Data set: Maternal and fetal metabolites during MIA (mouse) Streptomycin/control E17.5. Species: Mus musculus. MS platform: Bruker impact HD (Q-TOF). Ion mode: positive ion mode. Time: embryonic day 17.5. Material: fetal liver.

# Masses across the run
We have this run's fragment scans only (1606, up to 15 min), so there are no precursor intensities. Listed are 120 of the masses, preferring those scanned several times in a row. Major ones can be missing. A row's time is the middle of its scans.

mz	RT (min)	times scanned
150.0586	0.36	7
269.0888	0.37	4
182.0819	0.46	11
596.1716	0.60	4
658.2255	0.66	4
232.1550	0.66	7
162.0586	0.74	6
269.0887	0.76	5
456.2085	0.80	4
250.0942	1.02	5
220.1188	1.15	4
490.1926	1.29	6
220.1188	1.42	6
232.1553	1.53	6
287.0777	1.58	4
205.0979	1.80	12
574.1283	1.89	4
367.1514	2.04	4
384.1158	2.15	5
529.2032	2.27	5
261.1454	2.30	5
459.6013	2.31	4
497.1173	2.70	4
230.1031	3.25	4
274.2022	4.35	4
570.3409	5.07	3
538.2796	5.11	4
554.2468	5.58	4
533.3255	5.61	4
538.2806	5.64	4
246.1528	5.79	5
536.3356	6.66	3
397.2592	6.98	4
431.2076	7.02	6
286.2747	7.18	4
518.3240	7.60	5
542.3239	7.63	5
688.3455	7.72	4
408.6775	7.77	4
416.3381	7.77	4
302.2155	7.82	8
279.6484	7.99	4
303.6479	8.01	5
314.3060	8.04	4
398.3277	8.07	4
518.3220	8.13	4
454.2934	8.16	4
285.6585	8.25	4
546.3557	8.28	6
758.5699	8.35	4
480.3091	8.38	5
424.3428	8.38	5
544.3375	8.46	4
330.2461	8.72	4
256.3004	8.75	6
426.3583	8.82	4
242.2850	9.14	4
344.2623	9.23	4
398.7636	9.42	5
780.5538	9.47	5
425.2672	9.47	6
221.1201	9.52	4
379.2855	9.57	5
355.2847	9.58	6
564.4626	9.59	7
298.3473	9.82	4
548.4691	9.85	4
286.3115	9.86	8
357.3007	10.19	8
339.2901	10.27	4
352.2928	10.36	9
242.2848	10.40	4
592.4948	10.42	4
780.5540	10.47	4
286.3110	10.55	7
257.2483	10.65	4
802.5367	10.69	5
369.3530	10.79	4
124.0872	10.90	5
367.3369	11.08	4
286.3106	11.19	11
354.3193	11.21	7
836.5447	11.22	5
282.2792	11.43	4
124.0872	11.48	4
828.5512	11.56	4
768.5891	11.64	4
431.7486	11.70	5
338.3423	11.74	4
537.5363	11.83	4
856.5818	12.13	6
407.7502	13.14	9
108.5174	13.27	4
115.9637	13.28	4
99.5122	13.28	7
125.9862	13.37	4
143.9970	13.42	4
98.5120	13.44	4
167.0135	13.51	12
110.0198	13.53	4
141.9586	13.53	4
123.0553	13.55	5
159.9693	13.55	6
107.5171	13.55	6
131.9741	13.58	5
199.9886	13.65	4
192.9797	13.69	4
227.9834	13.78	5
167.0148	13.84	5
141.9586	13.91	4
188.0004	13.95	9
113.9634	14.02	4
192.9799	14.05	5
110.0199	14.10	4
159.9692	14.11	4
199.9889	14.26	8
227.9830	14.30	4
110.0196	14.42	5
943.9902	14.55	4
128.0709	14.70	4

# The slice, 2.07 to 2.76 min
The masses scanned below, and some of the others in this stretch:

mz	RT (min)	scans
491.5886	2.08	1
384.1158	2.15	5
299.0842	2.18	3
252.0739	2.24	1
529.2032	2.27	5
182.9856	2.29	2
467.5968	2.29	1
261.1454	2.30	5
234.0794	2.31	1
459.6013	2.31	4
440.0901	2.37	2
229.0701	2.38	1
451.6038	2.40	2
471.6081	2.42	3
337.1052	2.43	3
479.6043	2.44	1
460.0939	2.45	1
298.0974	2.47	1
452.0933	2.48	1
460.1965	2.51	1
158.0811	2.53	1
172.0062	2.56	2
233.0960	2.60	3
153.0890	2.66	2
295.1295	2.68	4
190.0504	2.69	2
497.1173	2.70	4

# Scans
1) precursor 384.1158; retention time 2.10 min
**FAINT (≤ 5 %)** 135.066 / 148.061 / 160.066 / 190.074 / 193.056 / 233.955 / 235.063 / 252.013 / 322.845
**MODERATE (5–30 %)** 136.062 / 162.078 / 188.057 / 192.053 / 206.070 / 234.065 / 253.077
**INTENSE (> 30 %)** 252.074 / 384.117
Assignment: [M+H]+, C14H17N5O8, O=C(O)CC(Nc1ncnc2c1ncn2C1OC(CO)C(O)C1O)C(=O)O, S-N6-succinyladenosine [level 2] No standard was run, so an isomer is possible. Class: Nucleosides, nucleotides, and analogues / Purine nucleosides.
Peak formulas, by exact mass: m/z 384.117 C14H18N5O8+ (precursor); m/z 252.074 C9H10N5O4+ from *n1cnc2c(NC(CC(=O)O)C(=O)O)ncnc21; m/z 206.070 C13H8N3+; m/z 188.057 C8H6N5O+; m/z 162.078 C7H8N5+; m/z 136.062 C5H6N5+ protonated adenine

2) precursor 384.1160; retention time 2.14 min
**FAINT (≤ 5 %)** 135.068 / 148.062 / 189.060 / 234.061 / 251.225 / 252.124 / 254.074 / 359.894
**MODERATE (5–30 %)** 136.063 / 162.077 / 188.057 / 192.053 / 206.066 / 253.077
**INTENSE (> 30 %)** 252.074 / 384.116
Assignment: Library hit: S-N6-succinyladenosine; C14H17N5O8; [M+H]+; O=C(O)CC(Nc1ncnc2c1ncn2C1OC(CO)C(O)C1O)C(=O)O.
Peak formulas, by exact mass: m/z 384.116 C14H18N5O8+ (precursor); m/z 148.062 C6H6N5+

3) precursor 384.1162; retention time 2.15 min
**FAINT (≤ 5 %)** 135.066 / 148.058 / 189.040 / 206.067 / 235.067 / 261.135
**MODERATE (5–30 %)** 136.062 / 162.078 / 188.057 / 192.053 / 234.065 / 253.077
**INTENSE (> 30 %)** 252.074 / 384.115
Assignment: [M+H]+ of S-N6-succinyladenosine (C14H17N5O8); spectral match. O=C(O)CC(Nc1ncnc2c1ncn2C1OC(CO)C(O)C1O)C(=O)O.
Peak formulas, by exact mass: m/z 384.115 C14H18N5O8+ (precursor); m/z 252.074 C9H10N5O4+ from *n1cnc2c(NC(CC(=O)O)C(=O)O)ncnc21; m/z 188.057 C8H6N5O+; m/z 162.078 C7H8N5+; m/z 136.062 C5H6N5+ protonated adenine

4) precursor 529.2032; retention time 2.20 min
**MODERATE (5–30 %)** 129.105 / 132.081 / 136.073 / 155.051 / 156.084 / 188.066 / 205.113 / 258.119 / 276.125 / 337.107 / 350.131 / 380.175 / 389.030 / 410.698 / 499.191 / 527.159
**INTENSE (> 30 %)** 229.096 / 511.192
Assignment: Neutral losses: H2O to 511.192, CH2O to 499.191. By mass alone: 132.081 C9H10N+.

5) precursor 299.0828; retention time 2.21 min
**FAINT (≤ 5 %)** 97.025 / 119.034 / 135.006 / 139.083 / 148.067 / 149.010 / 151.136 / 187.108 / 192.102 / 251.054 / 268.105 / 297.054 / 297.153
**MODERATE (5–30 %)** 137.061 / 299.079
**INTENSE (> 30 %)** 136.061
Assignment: Ranked ion formulas (unconfirmed): C10H16N2NaO7+, score 0.10.

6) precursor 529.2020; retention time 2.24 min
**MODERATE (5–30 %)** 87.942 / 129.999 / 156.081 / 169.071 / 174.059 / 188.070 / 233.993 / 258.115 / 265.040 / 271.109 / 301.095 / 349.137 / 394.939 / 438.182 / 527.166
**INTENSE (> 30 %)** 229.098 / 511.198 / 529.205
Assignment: Neutral losses: C6H12O6 to 349.137. By mass alone: 156.081 C11H10N+.

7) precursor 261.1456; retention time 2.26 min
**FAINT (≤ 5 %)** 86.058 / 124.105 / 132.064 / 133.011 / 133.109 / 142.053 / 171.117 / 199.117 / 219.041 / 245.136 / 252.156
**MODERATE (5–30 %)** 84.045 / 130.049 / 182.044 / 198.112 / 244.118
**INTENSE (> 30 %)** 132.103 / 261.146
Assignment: [M+H]+ of C11H20N2O5; a weak lead is gamma-Glutamylleucine, CC(C)CC(NC(=O)CCC(N)C(=O)O)C(=O)O or something close to it. Likely class: Carboxylic acids and derivatives.
Chance of each structure for C11H20N2O5 [M+H]+: gamma-Glutamylleucine, CC(C)CC(NC(=O)CCC(N)C(=O)O)C(=O)O: 45%; gamma-Glu-Ile, CCC(C)C(NC(=O)CCC(N)C(=O)O)C(=O)O: 23%; 2-[[(4S)-4-amino-4-carboxybutanoyl]amino]hexanoic acid, CCCCC(NC(=O)CCC(N)C(=O)O)C(=O)O: 7%; something else: 25%
Peak formulas, by exact mass: m/z 261.146 C11H21N2O5+ (precursor); m/z 244.118 C11H18NO5+; m/z 198.112 C10H16NO3+; m/z 132.103 C6H14NO2+; m/z 130.049 C5H8NO3+; m/z 84.045 C4H6NO+

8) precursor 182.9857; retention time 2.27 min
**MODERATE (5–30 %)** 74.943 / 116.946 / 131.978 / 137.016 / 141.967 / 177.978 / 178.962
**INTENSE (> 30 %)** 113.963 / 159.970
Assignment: Reads as inorganic or metal-containing ion.

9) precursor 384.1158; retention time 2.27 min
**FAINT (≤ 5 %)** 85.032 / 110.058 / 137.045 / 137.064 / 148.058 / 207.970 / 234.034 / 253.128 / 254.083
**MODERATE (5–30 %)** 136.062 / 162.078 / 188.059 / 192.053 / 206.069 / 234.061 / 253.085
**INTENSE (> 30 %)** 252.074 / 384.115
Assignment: C14H17N5O8, seen as [M+H]+. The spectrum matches S-N6-succinyladenosine, O=C(O)CC(Nc1ncnc2c1ncn2C1OC(CO)C(O)C1O)C(=O)O (MSI level 2). Compound class: Nucleosides, nucleotides, and analogues / Purine nucleosides.

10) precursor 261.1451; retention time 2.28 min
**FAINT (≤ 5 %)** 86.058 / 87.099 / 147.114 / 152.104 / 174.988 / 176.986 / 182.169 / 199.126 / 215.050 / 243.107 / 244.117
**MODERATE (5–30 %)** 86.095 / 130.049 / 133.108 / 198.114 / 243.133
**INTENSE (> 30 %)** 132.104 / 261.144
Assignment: Ion formula C11H21N2O5+; adduct and structure open.
Peak formulas, by exact mass: m/z 261.144 C11H21N2O5+ (precursor); m/z 244.117 C11H18NO5+; m/z 243.133 C11H19N2O4+; m/z 198.114 C10H16NO3+; m/z 147.114 C6H15N2O2+; m/z 130.049 C5H8NO3+; m/z 86.095 C5H12N+

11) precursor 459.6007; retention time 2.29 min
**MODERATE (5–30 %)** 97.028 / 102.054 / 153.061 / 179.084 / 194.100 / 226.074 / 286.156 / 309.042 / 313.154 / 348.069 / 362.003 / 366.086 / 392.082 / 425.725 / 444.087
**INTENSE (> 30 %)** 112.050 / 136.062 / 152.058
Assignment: By mass alone: 112.050 C4H6N3O+, 102.054 C4H8NO2+.

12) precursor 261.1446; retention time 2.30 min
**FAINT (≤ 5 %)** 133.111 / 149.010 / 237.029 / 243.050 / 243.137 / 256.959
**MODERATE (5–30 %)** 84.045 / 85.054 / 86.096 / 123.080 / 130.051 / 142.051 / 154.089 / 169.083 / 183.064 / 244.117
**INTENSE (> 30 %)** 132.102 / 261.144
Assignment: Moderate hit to gamma-Glutamylleucine, C(CC(N)C(=O)O)C(O)=NC(CC(C)C)C(=O)O; C11H20N2O5 as [M+H]+. The formula is firmer than the structure. Class: Organic acids and derivatives / Carboxylic acids and derivatives.
Peak formulas, by exact mass: m/z 261.144 C11H21N2O5+ (precursor); m/z 244.117 C11H18NO5+; m/z 169.083 C4H13N2O5+; m/z 142.051 C6H8NO3+; m/z 132.102 C6H14NO2+; m/z 130.051 C5H8NO3+; m/z 86.096 C5H12N+; m/z 84.045 C4H6NO+

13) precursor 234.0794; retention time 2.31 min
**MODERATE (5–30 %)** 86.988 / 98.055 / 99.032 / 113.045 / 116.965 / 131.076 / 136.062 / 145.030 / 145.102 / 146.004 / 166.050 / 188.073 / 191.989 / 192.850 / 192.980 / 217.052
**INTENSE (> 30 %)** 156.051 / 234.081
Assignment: Neutral losses: NH3 to 217.052, CH2O2 to 188.073.

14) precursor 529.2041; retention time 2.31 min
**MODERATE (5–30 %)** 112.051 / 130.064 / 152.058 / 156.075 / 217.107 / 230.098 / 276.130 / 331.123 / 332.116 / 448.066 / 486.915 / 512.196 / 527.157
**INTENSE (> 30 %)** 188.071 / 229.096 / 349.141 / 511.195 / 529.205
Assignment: Ranked ion formulas (unconfirmed): C23H33N2O12+, score 0.31. Neutral losses: H2O to 511.195, C6H12O6 to 349.141.

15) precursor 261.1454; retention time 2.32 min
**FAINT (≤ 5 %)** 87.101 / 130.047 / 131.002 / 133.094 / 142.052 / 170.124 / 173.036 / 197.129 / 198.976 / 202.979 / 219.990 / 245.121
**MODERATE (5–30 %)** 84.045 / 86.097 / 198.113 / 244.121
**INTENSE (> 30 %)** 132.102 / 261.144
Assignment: Ion C11H21N2O5+, likely [M+H]+ of C11H20N2O5; structure open. Likely class: Carboxylic acids and derivatives.
Peak formulas, by exact mass: m/z 261.144 C11H21N2O5+ (precursor); m/z 198.113 C10H16NO3+; m/z 197.129 C10H17N2O2+; m/z 132.102 C6H14NO2+; m/z 86.097 C5H12N+; m/z 84.045 C4H6NO+

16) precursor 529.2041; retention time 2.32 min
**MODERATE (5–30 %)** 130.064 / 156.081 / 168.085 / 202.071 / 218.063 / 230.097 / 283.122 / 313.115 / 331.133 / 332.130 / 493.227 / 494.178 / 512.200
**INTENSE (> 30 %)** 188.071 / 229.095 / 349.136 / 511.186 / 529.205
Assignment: Neutral losses: HCl to 493.227. By mass alone: 156.081 C11H10N+.

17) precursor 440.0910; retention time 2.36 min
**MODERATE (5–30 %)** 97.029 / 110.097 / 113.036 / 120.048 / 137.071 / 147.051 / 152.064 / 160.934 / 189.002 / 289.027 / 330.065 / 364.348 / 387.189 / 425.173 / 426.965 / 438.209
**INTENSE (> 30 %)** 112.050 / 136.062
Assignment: By mass alone: 110.097 C7H12N+, 97.029 C5H5O2+.

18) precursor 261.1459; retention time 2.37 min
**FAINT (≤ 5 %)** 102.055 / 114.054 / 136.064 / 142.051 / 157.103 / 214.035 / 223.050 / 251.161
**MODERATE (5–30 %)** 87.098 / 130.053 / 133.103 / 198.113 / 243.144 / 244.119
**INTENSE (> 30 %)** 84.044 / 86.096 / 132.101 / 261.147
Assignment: C11H20N2O5, [M+H]+: gamma-Glutamylleucine or an isomer (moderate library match). C(CC(O)=NC(CC(C)C)C(=O)O)C(N)C(=O)O. (Organic acids and derivatives / Carboxylic acids and derivatives).
Peak formulas, by exact mass: m/z 261.147 C11H21N2O5+ (precursor); m/z 244.119 C11H18NO5+; m/z 198.113 C10H16NO3+; m/z 132.101 C6H14NO2+; m/z 102.055 C4H8NO2+; m/z 86.096 C5H12N+; m/z 84.044 C4H6NO+

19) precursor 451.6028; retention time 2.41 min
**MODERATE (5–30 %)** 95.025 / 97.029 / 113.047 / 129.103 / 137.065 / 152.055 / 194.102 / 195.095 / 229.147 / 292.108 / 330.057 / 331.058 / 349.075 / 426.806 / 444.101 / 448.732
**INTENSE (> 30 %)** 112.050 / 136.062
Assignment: By mass alone: 129.103 C6H13N2O+, 97.029 C5H5O2+.

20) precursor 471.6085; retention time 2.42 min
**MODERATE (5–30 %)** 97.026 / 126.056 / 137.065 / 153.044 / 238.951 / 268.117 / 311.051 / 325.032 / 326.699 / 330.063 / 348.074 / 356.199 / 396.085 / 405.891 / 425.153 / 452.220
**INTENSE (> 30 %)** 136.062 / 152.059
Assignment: By mass alone: 126.056 C6H8NO2+.

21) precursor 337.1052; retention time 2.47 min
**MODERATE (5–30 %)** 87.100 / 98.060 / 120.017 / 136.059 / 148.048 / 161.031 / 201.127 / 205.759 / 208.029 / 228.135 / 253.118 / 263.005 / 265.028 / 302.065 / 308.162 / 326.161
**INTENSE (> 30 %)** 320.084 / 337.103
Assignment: Unassigned.

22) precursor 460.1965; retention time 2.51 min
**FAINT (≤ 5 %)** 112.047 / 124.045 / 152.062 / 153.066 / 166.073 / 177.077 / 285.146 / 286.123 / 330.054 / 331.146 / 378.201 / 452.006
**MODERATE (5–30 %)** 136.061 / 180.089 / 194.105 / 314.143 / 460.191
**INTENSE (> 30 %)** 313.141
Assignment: Best structure, with high confidence: 5-methyltetrahydrofolic acid, CN1c2c(nc(N)[nH]c2=O)NCC1CNc1ccc(C(=O)NC(CCC(=O)O)C(=O)O)cc1 (C20H25N7O6, [M+H]+). Likely class: Pteridines and derivatives.
Chance of each structure for C20H25N7O6 [M+H]+: 5-methyltetrahydrofolic acid, CN1c2c(nc(N)[nH]c2=O)NCC1CNc1ccc(C(=O)NC(CCC(=O)O)C(=O)O)cc1: 92%; something else: 8%
Peak formulas, by exact mass: m/z 460.191 C20H26N7O6+ (precursor); m/z 180.089 C7H10N5O+ from *C1CNc2nc(N)[nH]c(=O)c2N1C; m/z 153.066 C7H9N2O2+

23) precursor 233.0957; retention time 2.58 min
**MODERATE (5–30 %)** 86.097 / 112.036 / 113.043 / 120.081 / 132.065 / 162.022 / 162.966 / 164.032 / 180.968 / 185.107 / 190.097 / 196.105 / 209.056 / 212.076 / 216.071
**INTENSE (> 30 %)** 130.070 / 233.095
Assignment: Best ion formula, uncertain: C9H17N2O3S+.

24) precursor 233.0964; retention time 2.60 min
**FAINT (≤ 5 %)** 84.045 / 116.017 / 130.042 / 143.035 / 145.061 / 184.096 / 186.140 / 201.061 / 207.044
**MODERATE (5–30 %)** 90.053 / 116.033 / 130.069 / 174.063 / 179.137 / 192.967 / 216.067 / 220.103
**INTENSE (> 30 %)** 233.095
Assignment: Best ion formula, uncertain: C9H17N2O3S+.
Peak formulas, by exact mass: m/z 233.095 C9H17N2O3S+ (precursor); m/z 216.067 C9H14NO3S+; m/z 184.096 C9H14NO3+; m/z 145.061 C5H9N2O3+; m/z 130.069 C6H12NS+; m/z 116.033 C4H6NO3+; m/z 116.017 C4H6NOS+; m/z 84.045 C4H6NO+

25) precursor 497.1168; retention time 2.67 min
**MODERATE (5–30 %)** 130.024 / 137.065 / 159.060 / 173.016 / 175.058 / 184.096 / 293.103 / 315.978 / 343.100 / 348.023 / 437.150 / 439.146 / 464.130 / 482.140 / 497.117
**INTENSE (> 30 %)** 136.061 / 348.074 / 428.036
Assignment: Best ion formula, uncertain: C18H22N6O9P+. This scan alone may not settle the call.
Chance of each structure for C18H21N6O9P [M+H]+: 2-Amino-3-hydroxy-4-methylbenzoyl-AMP, Cc1ccc(C(=O)OP(=O)(O)OCC2OC(n3cnc4c(N)ncnc43)C(O)C2O)c(N)c1O: 27%; Cc1ncc(COP(=O)(O)OC2C(CO)OC(n3cnc4c(N)ncnc43)C2O)c(C=O)c1O: 4%; something else: 69%
Peak formulas, by exact mass: m/z 497.117 C18H22N6O9P+ (precursor); m/z 130.024 C3H4N3O3+

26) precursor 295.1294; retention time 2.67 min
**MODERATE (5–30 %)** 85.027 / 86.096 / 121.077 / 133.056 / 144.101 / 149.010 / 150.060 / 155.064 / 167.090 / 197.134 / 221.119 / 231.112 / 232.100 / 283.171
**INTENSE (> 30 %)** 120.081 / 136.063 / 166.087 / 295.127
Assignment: [M+H]+ of C14H18N2O5; best candidate, uncertain: Glutamylphenylalanine, NC(CCC(=O)NC(Cc1ccccc1)C(=O)O)C(=O)O.
Chance of each structure for C14H18N2O5 [M+H]+: Glutamylphenylalanine, NC(CCC(=O)NC(Cc1ccccc1)C(=O)O)C(=O)O: 56%; something else: 44%
Peak formulas, by exact mass: m/z 295.127 C14H19N2O5+ (precursor); m/z 231.112 C13H15N2O2+; m/z 166.087 C9H12NO2+; m/z 144.101 C7H14NO2+; m/z 121.077 C7H9N2+; m/z 120.081 C8H10N+; m/z 86.096 C5H12N+

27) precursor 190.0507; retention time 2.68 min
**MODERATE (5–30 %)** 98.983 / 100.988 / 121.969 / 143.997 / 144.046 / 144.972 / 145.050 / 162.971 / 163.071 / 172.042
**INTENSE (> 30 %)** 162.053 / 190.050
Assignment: Ion formula C10H8NO3+; adduct and structure open. This scan alone may not settle the call.

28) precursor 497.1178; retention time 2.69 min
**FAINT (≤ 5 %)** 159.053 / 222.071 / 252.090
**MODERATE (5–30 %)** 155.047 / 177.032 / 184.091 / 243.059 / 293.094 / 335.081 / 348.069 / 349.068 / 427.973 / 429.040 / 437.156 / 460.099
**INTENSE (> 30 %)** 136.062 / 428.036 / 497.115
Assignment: Best ion formula, uncertain: C18H22N6O9P+. This scan alone may not settle the call.
Chance of each structure for C18H21N6O9P [M+H]+: 2-Amino-3-hydroxy-4-methylbenzoyl-AMP, Cc1ccc(C(=O)OP(=O)(O)OCC2OC(n3cnc4c(N)ncnc43)C(O)C2O)c(N)c1O: 27%; Cc1ncc(COP(=O)(O)OC2C(CO)OC(n3cnc4c(N)ncnc43)C2O)c(C=O)c1O: 4%; something else: 69%
Peak formulas, by exact mass: m/z 497.115 C18H22N6O9P+ (precursor); m/z 222.071 C6H12N3O6+

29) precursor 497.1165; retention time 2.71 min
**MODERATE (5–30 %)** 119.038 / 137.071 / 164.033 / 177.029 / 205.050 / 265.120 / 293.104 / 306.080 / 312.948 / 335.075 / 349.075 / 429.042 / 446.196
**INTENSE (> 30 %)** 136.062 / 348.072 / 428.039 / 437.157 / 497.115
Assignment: Ion C18H22N6O9P+, likely [M+H]+ of C18H21N6O9P; structure open.

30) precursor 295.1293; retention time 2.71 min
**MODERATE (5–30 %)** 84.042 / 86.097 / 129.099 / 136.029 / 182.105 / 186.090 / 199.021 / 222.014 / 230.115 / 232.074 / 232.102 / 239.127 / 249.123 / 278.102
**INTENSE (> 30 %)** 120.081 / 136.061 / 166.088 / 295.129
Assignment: Best structure, with high confidence: Glutamylphenylalanine, NC(CCC(=O)NC(Cc1ccccc1)C(=O)O)C(=O)O (C14H18N2O5, [M+H]+). Likely class: Carboxylic acids and derivatives.
Chance of each structure for C14H18N2O5 [M+H]+: Glutamylphenylalanine, NC(CCC(=O)NC(Cc1ccccc1)C(=O)O)C(=O)O: 100%; something else: 0%
Peak formulas, by exact mass: m/z 295.129 C14H19N2O5+ (precursor); m/z 278.102 C14H16NO5+; m/z 249.123 C13H17N2O3+; m/z 239.127 C13H19O4+; m/z 186.090 C12H12NO+; m/z 136.061 C4H10NO4+; m/z 120.081 C8H10N+ phenylalanine immonium; m/z 86.097 C5H12N+

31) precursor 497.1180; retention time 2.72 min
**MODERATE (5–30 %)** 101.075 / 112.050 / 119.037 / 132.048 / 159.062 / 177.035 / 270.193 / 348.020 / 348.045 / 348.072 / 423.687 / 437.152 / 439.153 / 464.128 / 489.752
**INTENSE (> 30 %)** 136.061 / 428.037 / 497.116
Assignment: Best ion formula, uncertain: C18H22N6O9P+.
Chance of each structure for C18H21N6O9P [M+H]+: 2-Amino-3-hydroxy-4-methylbenzoyl-AMP, Cc1ccc(C(=O)OP(=O)(O)OCC2OC(n3cnc4c(N)ncnc43)C(O)C2O)c(N)c1O: 49%; something else: 51%
Peak formulas, by exact mass: m/z 497.116 C18H22N6O9P+ (precursor); m/z 112.050 C4H6N3O+

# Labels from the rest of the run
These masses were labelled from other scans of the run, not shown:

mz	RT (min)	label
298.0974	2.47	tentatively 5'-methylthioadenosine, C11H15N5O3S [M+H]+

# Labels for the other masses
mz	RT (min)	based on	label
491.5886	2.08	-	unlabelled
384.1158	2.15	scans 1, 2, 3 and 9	putatively S-N6-succinyladenosine, C14H17N5O8 [M+H]+
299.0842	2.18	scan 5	unlabelled
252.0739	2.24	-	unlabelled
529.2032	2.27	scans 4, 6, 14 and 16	unlabelled
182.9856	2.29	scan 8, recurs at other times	probably an inorganic or metal-containing ion (perhaps background, or a peak's tail)
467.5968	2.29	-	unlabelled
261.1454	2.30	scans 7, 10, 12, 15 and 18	tentatively gamma-Glutamylleucine or an isomer, C11H20N2O5 [M+H]+
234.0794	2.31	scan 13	unlabelled
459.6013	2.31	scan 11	unlabelled
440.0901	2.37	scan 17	unlabelled
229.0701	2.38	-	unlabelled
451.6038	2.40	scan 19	unlabelled
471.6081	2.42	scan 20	unlabelled
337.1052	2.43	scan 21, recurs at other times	unlabelled (perhaps background, or a peak's tail)
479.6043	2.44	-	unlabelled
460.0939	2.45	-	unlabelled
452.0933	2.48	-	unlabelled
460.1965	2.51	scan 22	5-methyltetrahydrofolic acid, C20H25N7O6 [M+H]+
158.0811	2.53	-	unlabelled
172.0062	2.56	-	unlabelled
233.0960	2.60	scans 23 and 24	tentatively C9H17N2O3S+
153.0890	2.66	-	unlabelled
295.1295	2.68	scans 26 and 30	Glutamylphenylalanine, C14H18N2O5 [M+H]+
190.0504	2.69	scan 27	probably C10H8NO3+
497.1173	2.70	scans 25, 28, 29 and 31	probably C18H21N6O9P [M+H]+